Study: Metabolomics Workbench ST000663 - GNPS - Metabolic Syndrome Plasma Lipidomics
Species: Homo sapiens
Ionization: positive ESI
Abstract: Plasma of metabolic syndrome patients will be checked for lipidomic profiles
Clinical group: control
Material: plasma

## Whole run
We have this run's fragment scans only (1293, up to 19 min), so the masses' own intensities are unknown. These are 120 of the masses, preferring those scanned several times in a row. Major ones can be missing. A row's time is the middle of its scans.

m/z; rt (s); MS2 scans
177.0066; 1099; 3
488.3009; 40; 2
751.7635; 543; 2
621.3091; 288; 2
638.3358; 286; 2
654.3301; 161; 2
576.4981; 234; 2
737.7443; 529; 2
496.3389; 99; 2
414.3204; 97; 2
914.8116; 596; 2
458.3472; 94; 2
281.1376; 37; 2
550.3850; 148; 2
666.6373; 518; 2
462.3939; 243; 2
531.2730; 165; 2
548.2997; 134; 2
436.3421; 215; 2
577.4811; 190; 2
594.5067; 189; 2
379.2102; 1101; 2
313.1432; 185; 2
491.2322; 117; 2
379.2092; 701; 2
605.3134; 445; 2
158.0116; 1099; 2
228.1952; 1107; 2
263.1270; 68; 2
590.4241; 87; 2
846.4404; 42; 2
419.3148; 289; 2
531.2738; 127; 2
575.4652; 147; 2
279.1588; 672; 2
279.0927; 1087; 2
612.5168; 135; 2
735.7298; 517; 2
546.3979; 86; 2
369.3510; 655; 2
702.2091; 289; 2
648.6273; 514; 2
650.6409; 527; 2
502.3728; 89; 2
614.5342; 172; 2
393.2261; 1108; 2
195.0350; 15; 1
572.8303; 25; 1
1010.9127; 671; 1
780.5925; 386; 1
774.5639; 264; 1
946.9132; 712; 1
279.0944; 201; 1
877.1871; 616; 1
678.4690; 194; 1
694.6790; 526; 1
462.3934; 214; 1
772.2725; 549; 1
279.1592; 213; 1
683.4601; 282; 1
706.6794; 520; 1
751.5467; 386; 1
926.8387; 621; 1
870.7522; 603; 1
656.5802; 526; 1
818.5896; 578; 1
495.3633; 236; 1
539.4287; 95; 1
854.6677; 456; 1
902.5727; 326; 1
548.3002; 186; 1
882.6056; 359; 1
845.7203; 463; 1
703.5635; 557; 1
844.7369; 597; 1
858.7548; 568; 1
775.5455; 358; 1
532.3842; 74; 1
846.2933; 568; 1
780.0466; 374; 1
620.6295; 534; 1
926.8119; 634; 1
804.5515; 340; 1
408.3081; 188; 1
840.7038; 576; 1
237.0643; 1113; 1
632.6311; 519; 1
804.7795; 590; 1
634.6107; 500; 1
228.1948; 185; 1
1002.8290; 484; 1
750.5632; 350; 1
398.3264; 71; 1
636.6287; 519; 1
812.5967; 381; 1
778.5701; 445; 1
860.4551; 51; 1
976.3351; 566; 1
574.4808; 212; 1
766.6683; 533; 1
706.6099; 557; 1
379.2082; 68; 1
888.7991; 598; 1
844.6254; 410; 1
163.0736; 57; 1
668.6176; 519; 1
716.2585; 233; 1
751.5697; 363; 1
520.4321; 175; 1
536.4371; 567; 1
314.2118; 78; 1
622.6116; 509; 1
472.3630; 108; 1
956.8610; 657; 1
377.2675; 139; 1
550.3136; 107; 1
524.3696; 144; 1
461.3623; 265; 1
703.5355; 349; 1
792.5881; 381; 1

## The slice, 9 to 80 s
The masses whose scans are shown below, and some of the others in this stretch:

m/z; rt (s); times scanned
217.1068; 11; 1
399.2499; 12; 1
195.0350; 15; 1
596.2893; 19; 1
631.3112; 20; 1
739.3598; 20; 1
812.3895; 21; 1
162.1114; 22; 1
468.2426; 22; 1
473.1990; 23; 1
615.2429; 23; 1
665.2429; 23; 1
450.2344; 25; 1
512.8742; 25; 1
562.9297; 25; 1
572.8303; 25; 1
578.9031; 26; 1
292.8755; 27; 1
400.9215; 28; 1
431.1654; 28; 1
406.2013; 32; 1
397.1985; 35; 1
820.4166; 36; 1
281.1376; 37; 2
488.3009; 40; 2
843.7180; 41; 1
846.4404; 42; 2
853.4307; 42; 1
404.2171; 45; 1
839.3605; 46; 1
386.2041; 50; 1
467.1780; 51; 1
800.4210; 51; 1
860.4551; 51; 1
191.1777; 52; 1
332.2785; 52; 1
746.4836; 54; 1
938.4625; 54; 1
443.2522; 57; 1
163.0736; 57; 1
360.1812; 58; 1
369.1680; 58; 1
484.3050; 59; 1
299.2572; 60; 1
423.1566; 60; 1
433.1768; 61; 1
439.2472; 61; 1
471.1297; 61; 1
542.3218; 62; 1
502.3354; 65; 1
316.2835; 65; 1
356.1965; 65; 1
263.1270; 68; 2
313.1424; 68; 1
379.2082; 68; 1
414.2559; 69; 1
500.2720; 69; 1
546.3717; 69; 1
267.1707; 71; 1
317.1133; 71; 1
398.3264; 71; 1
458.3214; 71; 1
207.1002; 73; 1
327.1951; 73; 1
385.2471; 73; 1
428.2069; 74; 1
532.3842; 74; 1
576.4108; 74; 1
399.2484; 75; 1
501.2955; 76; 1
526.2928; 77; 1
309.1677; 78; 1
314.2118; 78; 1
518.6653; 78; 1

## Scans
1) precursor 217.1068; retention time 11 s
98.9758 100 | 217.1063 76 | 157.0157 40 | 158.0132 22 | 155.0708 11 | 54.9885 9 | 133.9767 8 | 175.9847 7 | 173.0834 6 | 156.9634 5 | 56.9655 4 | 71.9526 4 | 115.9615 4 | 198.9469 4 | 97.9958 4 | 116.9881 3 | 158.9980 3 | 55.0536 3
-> Best ion formula, uncertain: C10H17O5+. This spectrum alone may not be enough to confirm it. Some main peaks are unassigned, so the spectrum may be mixed.

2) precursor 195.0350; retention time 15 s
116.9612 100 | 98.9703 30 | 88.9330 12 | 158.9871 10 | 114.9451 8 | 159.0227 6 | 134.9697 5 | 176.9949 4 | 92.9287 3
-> Likely inorganic or metal-containing ion. (p = 0.80)

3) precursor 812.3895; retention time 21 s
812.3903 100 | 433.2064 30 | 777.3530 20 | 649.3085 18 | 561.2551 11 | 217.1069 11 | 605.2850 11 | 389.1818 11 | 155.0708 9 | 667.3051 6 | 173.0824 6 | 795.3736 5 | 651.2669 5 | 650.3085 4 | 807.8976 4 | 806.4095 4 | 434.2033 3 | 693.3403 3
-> Best ion formula, uncertain: C36H62NO19+. (p = 0.90).
Assigned peaks: m/z 155.0708 C8H11O3+; m/z 173.0824 C11H11NO+•; m/z 217.1069 C10H17O5+; m/z 389.1818 C18H29O9+; m/z 433.2064 C20H33O10+; m/z 434.2033 C19H32NO10+; m/z 561.2551 C26H41O13+; m/z 649.3085 C30H49O15+; m/z 651.2669 C25H47O19+; m/z 777.3530 C36H57O18+ (H2O + NH3 lost); m/z 812.3903 C36H62NO19+ precursor

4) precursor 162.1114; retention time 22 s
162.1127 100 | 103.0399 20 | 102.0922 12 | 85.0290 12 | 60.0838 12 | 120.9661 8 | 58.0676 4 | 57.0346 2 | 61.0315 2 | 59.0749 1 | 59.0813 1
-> Composition C7H16NO3+; not identified further. A better scan would help confirm this. (p = 0.96).
Assigned peaks: m/z 85.0290 C4H5O2+; m/z 102.0922 C5H12NO+ (C2H4O2 lost); m/z 103.0399 C4H7O3+ (C3H9N lost); m/z 162.1127 C7H16NO3+ precursor

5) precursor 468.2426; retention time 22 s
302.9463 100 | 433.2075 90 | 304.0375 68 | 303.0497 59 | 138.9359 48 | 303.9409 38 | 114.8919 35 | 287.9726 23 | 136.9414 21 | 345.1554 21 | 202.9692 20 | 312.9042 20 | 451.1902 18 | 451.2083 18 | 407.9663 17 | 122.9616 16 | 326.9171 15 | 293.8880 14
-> Best ion formula, uncertain: C20H38NO11+. A better scan would help confirm this. Some main peaks are unassigned, so the spectrum may be mixed.

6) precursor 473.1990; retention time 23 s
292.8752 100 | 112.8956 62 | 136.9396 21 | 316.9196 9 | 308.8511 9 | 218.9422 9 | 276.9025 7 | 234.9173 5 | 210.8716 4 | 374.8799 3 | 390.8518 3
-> Best ion formula, uncertain: C20H34NaO11+. Another ion of the same compound would help confirm this. Some main peaks are unassigned, so the spectrum may be mixed.

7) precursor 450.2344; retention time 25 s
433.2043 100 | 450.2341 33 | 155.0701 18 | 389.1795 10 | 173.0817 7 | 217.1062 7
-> Likely 1,4,7,14,17,20-hexaoxacyclohexacosane-8,13,21,26-tetrone, O=C1CCCCC(=O)OCCOCCOC(=O)CCCCC(=O)OCCOCCO1 (C20H32O10, [M+NH4]+). (p = 0.74). Class: Carboxylic acids and derivatives.
Ranked candidates for C20H32O10 [M+NH4]+: 1,4,7,14,17,20-hexaoxacyclohexacosane-8,13,21,26-tetrone, O=C1CCCCC(=O)OCCOCCOC(=O)CCCCC(=O)OCCOCCO1, p=74%; none of these, p=26%
Assigned peaks: m/z 155.0701 C8H11O3+; m/z 173.0817 C8H13O4+; m/z 217.1062 C10H17O5+; m/z 389.1795 C18H29O9+ (C2H7NO lost); m/z 433.2043 C20H33O10+ (NH3 lost); m/z 450.2341 C20H36NO10+ precursor

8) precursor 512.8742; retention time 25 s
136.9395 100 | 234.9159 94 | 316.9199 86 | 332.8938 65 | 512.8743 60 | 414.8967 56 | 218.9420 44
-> Likely inorganic or metal-containing ion. (p = 0.80)

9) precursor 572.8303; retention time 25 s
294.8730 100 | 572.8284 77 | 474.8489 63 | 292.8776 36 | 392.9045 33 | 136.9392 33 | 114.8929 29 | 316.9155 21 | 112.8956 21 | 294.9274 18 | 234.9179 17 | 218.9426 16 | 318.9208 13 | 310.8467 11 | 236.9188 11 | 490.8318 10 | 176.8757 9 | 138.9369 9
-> Likely inorganic or metal-containing ion. (p = 0.80)

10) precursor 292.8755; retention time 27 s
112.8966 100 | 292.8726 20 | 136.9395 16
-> Likely salt cluster ion: C2H6O6ClPNaK2+. (p = 0.95)

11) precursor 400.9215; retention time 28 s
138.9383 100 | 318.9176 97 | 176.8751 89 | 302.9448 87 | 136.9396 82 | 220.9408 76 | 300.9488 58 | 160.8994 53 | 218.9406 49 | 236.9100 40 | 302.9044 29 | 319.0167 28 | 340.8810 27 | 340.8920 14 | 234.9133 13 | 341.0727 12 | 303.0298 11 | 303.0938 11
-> Likely inorganic or metal-containing ion. (p = 0.80)

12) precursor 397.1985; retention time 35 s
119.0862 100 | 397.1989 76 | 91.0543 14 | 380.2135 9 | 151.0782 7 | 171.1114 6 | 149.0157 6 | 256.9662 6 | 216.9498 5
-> Composition C24H29O5+; not identified further. A better scan would help confirm this. (p = 0.94).
Ranked candidates for C24H30O6 [M+H-H2O]+: Dimethyldibenzylidene sorbitol, Cc1ccc(C2OC3COC(c4ccc(C)c(C)c4)OC3C(C(O)CO)O2)cc1C, p=17%; Cc1ccc(C)c(C2OC3COC(c4cc(C)ccc4C)OC3C(C(O)CO)O2)c1, p=6%; none of these, p=77%
Assigned peaks: m/z 91.0543 C7H7+; m/z 119.0862 C9H11+; m/z 397.1989 C24H29O5+ precursor

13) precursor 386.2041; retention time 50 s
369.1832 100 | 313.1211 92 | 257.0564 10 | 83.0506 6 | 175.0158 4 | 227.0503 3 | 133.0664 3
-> Best ion formula, uncertain: C19H33NO5P+. (p = 0.57).
Assigned peaks: m/z 175.0158 C6H8O4P+; m/z 257.0564 C11H14O5P+; m/z 313.1211 C15H22O5P+ (C4H11N lost); m/z 369.1832 C19H30O5P+ (NH3 lost)

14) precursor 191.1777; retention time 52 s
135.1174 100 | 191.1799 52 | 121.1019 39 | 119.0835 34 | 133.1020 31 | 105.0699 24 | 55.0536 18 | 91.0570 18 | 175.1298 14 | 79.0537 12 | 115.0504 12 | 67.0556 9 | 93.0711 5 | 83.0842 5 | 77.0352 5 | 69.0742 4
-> Composition C14H23+; not identified further. (p = 1.00).
Assigned peaks: m/z 55.0536 C4H7+; m/z 79.0537 C6H7+; m/z 105.0699 C8H9+ (C6H14 lost); m/z 121.1019 C9H13+ (C5H10 lost); m/z 133.1020 C10H13+ (C4H10 lost); m/z 135.1174 C10H15+ (C4H8 lost); m/z 191.1799 C14H23+ precursor

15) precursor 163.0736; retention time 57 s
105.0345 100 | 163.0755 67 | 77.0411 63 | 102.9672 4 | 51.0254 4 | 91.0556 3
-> Best ion formula, uncertain: C10H11O2+. Possibly formed in the source. (p = 0.81).
Assigned peaks: m/z 105.0345 C7H5O+ (C3H6O lost); m/z 163.0755 C10H11O2+ precursor

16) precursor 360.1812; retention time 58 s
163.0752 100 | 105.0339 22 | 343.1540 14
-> [M+NH4]+ of C20H22O5; a weak lead is Di(propylene glycol) dibenzoate, CC(COCC(C)OC(=O)c1ccccc1)OC(=O)c1ccccc1 or something close to it. (p = 0.58).
Ranked candidates for C20H22O5 [M+NH4]+: Di(propylene glycol) dibenzoate, CC(COCC(C)OC(=O)c1ccccc1)OC(=O)c1ccccc1, p=40%; 3-(3-benzoyloxypropoxy)propyl benzoate, O=C(OCCCOCCCOC(=O)c1ccccc1)c1ccccc1, p=8%; 2-(2-benzoyloxypropoxy)propyl benzoate, CC(COC(=O)c1ccccc1)OCC(C)OC(=O)c1ccccc1, p=4%; 2-(1-benzoyloxypropan-2-yloxy)propyl benzoate, CC(COC(=O)c1ccccc1)OC(C)COC(=O)c1ccccc1, p=3%; none of these, p=45%
Assigned peaks: m/z 105.0339 C7H5O+; m/z 163.0752 C10H11O2+; m/z 343.1540 C20H23O5+ (NH3 lost)

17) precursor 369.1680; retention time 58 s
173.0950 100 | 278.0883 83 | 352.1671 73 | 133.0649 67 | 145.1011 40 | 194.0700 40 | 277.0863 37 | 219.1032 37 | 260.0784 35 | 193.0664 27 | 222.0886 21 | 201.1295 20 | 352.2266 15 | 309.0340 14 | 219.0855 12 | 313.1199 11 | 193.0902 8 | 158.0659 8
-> Low-mass fragments fit 145.1011 C11H13+.

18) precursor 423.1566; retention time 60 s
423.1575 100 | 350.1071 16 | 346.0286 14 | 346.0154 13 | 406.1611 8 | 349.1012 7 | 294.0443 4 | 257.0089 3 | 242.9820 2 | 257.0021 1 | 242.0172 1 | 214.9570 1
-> Best ion formula, uncertain: C23H28KO5+. Another ion of the same compound would help confirm this.

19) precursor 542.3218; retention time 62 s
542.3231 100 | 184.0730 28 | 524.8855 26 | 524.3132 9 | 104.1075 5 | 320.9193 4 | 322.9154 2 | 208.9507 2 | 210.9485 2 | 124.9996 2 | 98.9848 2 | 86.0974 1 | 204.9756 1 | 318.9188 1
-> Level 3: LPC 20:5 | C28H48NO7P | [M+H]+.
Assigned peaks: m/z 86.0974 C5H12N+; m/z 98.9848 H4O4P+; m/z 104.1075 C5H14NO+; m/z 124.9996 C2H6O4P+; m/z 184.0730 C5H15NO4P+; m/z 524.3132 C28H47NO6P+ (H2O lost); m/z 542.3231 C28H49NO7P+ precursor

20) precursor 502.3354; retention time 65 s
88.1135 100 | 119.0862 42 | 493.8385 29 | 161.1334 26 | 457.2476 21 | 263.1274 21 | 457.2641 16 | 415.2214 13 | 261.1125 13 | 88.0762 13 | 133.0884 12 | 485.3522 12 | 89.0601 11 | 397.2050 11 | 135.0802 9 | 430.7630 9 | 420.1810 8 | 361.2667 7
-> Best ion formula, uncertain: C22H44N7O6+. This spectrum alone may not be enough to confirm it.

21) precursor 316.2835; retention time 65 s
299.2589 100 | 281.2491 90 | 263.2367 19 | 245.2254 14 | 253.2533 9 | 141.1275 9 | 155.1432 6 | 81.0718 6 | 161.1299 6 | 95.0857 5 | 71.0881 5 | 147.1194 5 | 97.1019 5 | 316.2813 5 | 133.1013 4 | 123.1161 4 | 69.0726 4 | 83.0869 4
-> Ion C18H38NO3+, likely [M+NH4]+ of C18H34O3; structure open. (p = 0.98). Class: Fatty Acyls.
Ranked candidates for C18H34O3 [M+NH4]+: 10-Oxooctadecanoic acid, CCCCCCCCC(=O)CCCCCCCCC(=O)O, p=19%; FA 18:1+1O, CCCCCCCCC1OC1CCCCCCCC(=O)O, p=13%; 9-Oxooctadecanoic acid, CCCCCCCCCC(=O)CCCCCCCC(=O)O, p=10%; 8-oxo-octadecanoic acid, CCCCCCCCCCC(=O)CCCCCCC(=O)O, p=3%; 12-Oxooctadecanoic acid, CCCCCCC(=O)CCCCCCCCCCC(=O)O, p=3%; none of these, p=52%
Assigned peaks: m/z 95.0857 C7H11+; m/z 97.1019 C7H13+; m/z 123.1161 C9H15+; m/z 133.1013 C10H13+; m/z 141.1275 C9H17O+; m/z 155.1432 C10H19O+; m/z 245.2254 C18H29+; m/z 253.2533 C17H33O+ (CH5NO2 lost); m/z 263.2367 C18H31O+ (2 H2O + NH3 lost); m/z 281.2491 C18H33O2+ (H2O + NH3 lost); m/z 299.2589 C18H35O3+ (NH3 lost); m/z 316.2813 C18H38NO3+ precursor

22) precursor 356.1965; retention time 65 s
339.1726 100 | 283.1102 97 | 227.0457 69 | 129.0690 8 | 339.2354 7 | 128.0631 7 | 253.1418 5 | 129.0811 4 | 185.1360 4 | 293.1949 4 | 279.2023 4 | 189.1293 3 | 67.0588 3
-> Formula candidates: C18H31NO4P+ 0.16. Mass differences fit NH3 to 339.1726.

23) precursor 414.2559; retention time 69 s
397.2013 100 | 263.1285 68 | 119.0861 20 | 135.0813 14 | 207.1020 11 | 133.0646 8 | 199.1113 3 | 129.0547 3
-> Low-mass fragments fit 135.0813 C9H11O+, 119.0861 C9H11+.

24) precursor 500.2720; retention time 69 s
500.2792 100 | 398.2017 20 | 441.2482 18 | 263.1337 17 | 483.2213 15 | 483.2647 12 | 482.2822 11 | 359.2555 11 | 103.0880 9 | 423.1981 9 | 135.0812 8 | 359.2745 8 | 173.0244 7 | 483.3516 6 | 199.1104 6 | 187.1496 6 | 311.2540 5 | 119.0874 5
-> Best ion formula, uncertain: C25H43NO7P+. A better scan would help confirm this.

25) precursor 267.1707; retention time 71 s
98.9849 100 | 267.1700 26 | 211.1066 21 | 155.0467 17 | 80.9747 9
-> Tributyl phosphate, CCCCOP(=O)(OCCCC)OCCCC; C12H27O4P, [M+H]+. No standard was run. (p = 0.92).
Ranked candidates for C12H27O4P [M+H]+: Tributyl phosphate, CCCCOP(=O)(OCCCC)OCCCC, p=92%; none of these, p=8%
Assigned peaks: m/z 80.9747 H2O3P+; m/z 98.9849 H4O4P+; m/z 155.0467 C4H12O4P+; m/z 267.1700 C12H28O4P+ precursor

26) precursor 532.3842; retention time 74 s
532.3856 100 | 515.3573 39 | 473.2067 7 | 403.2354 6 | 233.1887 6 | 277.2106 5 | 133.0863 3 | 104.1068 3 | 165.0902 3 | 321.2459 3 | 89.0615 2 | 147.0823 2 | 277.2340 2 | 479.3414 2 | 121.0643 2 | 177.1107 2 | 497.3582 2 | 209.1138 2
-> Ion C28H54NO8+, likely [M+NH4]+ of C28H50O8; structure open. A better scan would help confirm this. (p = 0.72).
Ranked candidates for C28H50O8 [M+NH4]+: CC(C)(C)CC(C)(C)c1ccc(OCCOCCOCCOCCOCCOCCOCCO)cc1, p=47%; CCCCCC(C)(C)c1ccc(OCCOCCOCCOCCOCCOCCOCCO)cc1, p=3%; CCCCCCCCc1ccc(OCCOCCOCCOCCOCCOCCOCCO)cc1, p=3%; none of these, p=47%
Assigned peaks: m/z 121.0643 C8H9O+; m/z 165.0902 C10H13O2+; m/z 233.1887 C16H25O+; m/z 515.3573 C28H51O8+ (NH3 lost); m/z 532.3856 C28H54NO8+ precursor

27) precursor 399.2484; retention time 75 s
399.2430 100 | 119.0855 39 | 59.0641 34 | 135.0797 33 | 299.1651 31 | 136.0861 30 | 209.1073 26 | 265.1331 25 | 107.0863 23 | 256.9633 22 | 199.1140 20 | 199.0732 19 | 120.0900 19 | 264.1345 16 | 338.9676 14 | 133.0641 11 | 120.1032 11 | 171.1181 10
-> Best ion formula, uncertain: C18H40O7P+. A better scan would help confirm this.

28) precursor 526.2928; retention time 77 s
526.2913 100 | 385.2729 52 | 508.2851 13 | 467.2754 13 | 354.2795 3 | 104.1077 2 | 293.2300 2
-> lysophosphatidylethanolamine; LPE 22:6; C27H44NO7P; [M+H]+.
Assigned peaks: m/z 354.2795 C24H36NO+; m/z 385.2729 C25H37O3+; m/z 508.2851 C27H43NO6P+ (H2O lost); m/z 526.2913 C27H45NO7P+ precursor

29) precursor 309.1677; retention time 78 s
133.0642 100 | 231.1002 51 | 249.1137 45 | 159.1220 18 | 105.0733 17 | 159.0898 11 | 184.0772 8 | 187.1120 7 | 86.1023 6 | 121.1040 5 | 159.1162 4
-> Ion C17H25O5+, likely [M+H]+ of C17H24O5; structure open. (p = 0.82).
Assigned peaks: m/z 133.0642 C9H9O+; m/z 187.1120 C13H15O+; m/z 231.1002 C14H15O3+; m/z 249.1137 C14H17O4+ (C3H8O lost)

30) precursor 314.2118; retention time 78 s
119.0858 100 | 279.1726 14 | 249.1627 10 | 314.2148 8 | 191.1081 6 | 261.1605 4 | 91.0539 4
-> Ion C20H28NO2+, likely [M+NH4]+ of C20H24O2; structure open. (p = 0.79).
Assigned peaks: m/z 119.0858 C9H11+; m/z 249.1627 C19H21+; m/z 279.1726 C20H23O+ (H2O + NH3 lost); m/z 314.2148 C20H28NO2+ precursor

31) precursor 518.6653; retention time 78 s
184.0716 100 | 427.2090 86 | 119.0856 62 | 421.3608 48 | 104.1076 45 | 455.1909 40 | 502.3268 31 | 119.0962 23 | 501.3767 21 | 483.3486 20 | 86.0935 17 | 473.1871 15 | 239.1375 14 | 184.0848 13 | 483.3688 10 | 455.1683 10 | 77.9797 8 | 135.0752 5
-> Low-mass fragments fit 119.0856 C9H11+, 104.1076 C5H14NO+.

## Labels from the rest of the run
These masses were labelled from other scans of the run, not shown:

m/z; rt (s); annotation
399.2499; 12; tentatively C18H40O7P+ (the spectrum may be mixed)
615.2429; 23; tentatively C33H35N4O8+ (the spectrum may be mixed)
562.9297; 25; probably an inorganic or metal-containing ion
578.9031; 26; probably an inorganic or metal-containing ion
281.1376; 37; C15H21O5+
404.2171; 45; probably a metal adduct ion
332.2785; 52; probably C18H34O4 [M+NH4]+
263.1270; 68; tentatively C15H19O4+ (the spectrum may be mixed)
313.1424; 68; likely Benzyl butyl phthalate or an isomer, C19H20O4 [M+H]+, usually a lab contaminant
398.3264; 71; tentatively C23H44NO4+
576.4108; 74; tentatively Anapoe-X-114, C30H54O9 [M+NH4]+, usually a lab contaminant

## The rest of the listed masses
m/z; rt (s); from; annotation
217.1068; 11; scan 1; tentatively C10H17O5+ (the spectrum may be mixed)
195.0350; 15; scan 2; probably an inorganic or metal-containing ion
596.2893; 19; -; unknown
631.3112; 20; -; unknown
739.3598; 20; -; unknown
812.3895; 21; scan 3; tentatively C36H62NO19+
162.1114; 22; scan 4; probably C7H16NO3+
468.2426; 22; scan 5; tentatively C20H38NO11+ (the spectrum may be mixed)
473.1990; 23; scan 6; tentatively C20H34NaO11+ (the spectrum may be mixed)
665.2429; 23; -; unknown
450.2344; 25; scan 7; likely 1,4,7,14,17,20-hexaoxacyclohexacosane-8,13,21,26-tetrone, C20H32O10 [M+NH4]+, usually a lab contaminant
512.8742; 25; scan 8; probably an inorganic or metal-containing ion
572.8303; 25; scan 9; probably an inorganic or metal-containing ion
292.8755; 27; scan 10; probably a salt cluster ion
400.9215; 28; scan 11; probably an inorganic or metal-containing ion
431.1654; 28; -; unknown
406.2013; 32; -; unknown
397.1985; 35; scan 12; probably C24H29O5+
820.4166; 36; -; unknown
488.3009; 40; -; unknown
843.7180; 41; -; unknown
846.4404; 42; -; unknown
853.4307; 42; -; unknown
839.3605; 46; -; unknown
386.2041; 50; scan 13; tentatively C19H33NO5P+
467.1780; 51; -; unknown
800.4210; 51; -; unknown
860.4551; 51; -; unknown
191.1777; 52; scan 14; C14H23+
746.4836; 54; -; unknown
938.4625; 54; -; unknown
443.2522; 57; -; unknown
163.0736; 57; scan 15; tentatively C10H11O2+
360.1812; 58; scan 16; tentatively Di(propylene glycol) dibenzoate or an isomer, C20H22O5 [M+NH4]+, usually a lab contaminant
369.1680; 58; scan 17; unknown
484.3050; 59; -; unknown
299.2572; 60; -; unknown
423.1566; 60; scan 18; tentatively C23H28KO5+
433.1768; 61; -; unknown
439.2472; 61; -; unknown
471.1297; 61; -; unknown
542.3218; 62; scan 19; LPC 20:5, C28H48NO7P [M+H]+
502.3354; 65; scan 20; tentatively C22H44N7O6+
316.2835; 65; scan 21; probably C18H34O3 [M+NH4]+
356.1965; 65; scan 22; unknown
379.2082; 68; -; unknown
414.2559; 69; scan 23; unknown
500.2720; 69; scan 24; tentatively C25H43NO7P+
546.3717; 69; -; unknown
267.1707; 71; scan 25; Tributyl phosphate, C12H27O4P [M+H]+, usually a lab contaminant
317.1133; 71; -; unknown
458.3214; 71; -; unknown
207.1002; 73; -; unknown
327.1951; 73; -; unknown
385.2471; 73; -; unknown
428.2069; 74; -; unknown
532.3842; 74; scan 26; probably C28H50O8 [M+NH4]+
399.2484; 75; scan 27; tentatively C18H40O7P+
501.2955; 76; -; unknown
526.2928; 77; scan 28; LPE 22:6, C27H44NO7P [M+H]+
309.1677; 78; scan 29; probably C17H24O5 [M+H]+
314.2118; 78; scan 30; probably C20H24O2 [M+NH4]+
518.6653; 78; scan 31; unknown